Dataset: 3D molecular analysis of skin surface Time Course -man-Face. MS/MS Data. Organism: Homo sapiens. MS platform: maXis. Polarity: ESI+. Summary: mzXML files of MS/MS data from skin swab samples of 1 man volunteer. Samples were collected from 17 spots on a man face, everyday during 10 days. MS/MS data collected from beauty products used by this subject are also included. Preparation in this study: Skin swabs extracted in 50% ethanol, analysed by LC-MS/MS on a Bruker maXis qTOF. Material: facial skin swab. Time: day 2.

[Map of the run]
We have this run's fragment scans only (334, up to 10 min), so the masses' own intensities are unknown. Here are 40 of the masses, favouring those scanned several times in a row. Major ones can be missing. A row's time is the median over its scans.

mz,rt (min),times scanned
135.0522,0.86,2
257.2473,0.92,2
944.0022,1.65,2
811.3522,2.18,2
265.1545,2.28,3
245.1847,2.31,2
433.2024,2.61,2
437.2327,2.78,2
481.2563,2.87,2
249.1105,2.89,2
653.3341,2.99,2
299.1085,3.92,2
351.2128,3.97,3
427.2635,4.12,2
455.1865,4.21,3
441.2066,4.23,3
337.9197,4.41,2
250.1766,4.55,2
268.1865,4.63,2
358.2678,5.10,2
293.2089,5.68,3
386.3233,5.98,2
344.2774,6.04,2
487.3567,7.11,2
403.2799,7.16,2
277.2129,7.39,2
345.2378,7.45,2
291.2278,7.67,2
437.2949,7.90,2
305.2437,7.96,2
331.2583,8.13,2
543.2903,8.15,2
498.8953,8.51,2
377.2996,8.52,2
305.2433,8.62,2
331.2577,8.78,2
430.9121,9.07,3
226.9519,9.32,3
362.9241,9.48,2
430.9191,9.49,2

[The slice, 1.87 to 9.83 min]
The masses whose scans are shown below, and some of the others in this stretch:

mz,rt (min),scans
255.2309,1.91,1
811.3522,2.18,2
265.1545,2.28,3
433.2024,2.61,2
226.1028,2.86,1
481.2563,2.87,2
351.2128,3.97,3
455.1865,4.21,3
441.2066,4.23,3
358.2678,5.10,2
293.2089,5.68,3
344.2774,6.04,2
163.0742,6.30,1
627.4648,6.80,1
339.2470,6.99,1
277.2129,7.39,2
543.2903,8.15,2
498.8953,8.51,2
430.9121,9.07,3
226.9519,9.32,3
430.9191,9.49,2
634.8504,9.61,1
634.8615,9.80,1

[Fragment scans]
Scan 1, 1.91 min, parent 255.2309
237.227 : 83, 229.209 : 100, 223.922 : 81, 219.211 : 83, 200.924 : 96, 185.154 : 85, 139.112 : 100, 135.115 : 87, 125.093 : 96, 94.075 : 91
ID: Ion formula probably C16H31O2+. Much of the strong signal is not assigned to this ion.

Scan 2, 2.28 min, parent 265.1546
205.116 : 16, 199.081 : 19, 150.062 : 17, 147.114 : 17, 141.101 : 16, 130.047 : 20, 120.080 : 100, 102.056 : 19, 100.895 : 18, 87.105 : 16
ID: Ion formula probably C14H21N2O3+.

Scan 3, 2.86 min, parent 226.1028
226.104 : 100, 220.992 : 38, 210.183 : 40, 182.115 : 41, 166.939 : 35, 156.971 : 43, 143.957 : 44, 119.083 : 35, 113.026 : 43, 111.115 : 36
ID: Ion formula probably C9H17NNaO4+. This ion alone may not settle the call. Much of the strong signal is not assigned to this ion.

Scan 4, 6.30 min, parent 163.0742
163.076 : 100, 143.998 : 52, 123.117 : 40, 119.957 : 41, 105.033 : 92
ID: Ion formula probably C10H11O2+.

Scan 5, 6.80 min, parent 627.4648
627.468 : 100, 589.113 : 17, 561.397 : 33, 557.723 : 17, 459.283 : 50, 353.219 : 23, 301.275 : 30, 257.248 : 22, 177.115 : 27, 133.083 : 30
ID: Ion formula probably C32H67O11+. Much of the strong signal is not assigned to this ion.

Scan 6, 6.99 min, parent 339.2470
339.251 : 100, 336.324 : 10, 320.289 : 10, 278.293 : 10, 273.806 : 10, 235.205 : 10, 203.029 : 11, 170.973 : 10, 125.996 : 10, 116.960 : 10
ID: Ion formula probably C18H36NaO4+. This ion alone may not settle the call.

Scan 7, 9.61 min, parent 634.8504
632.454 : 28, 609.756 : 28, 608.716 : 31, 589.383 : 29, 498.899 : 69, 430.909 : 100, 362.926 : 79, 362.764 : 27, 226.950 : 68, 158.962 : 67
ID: Likely inorganic or metal-containing ion.

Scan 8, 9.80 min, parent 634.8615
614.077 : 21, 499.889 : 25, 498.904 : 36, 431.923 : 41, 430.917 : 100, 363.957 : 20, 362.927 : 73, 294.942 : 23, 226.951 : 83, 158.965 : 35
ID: Likely inorganic or metal-containing ion.

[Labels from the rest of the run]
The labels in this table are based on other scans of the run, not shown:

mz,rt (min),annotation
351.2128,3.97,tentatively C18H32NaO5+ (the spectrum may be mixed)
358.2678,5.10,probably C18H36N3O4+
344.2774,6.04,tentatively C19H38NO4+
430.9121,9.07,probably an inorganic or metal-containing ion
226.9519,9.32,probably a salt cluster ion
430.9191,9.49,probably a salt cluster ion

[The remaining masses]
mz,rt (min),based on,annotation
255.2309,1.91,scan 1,tentatively C16H31O2+ (the spectrum may be mixed)
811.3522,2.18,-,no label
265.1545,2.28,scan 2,tentatively C14H21N2O3+
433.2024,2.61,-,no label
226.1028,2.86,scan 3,tentatively C9H17NNaO4+ (the spectrum may be mixed)
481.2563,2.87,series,"probably an ethoxylated polymer, in a series 44.026 Da apart in neutral mass"
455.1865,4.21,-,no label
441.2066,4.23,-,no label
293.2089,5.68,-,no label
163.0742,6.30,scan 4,tentatively C10H11O2+
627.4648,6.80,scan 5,tentatively C32H67O11+ (the spectrum may be mixed)
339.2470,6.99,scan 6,tentatively C18H36NaO4+
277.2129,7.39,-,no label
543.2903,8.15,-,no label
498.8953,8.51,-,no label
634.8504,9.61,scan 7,probably an inorganic or metal-containing ion
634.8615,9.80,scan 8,probably an inorganic or metal-containing ion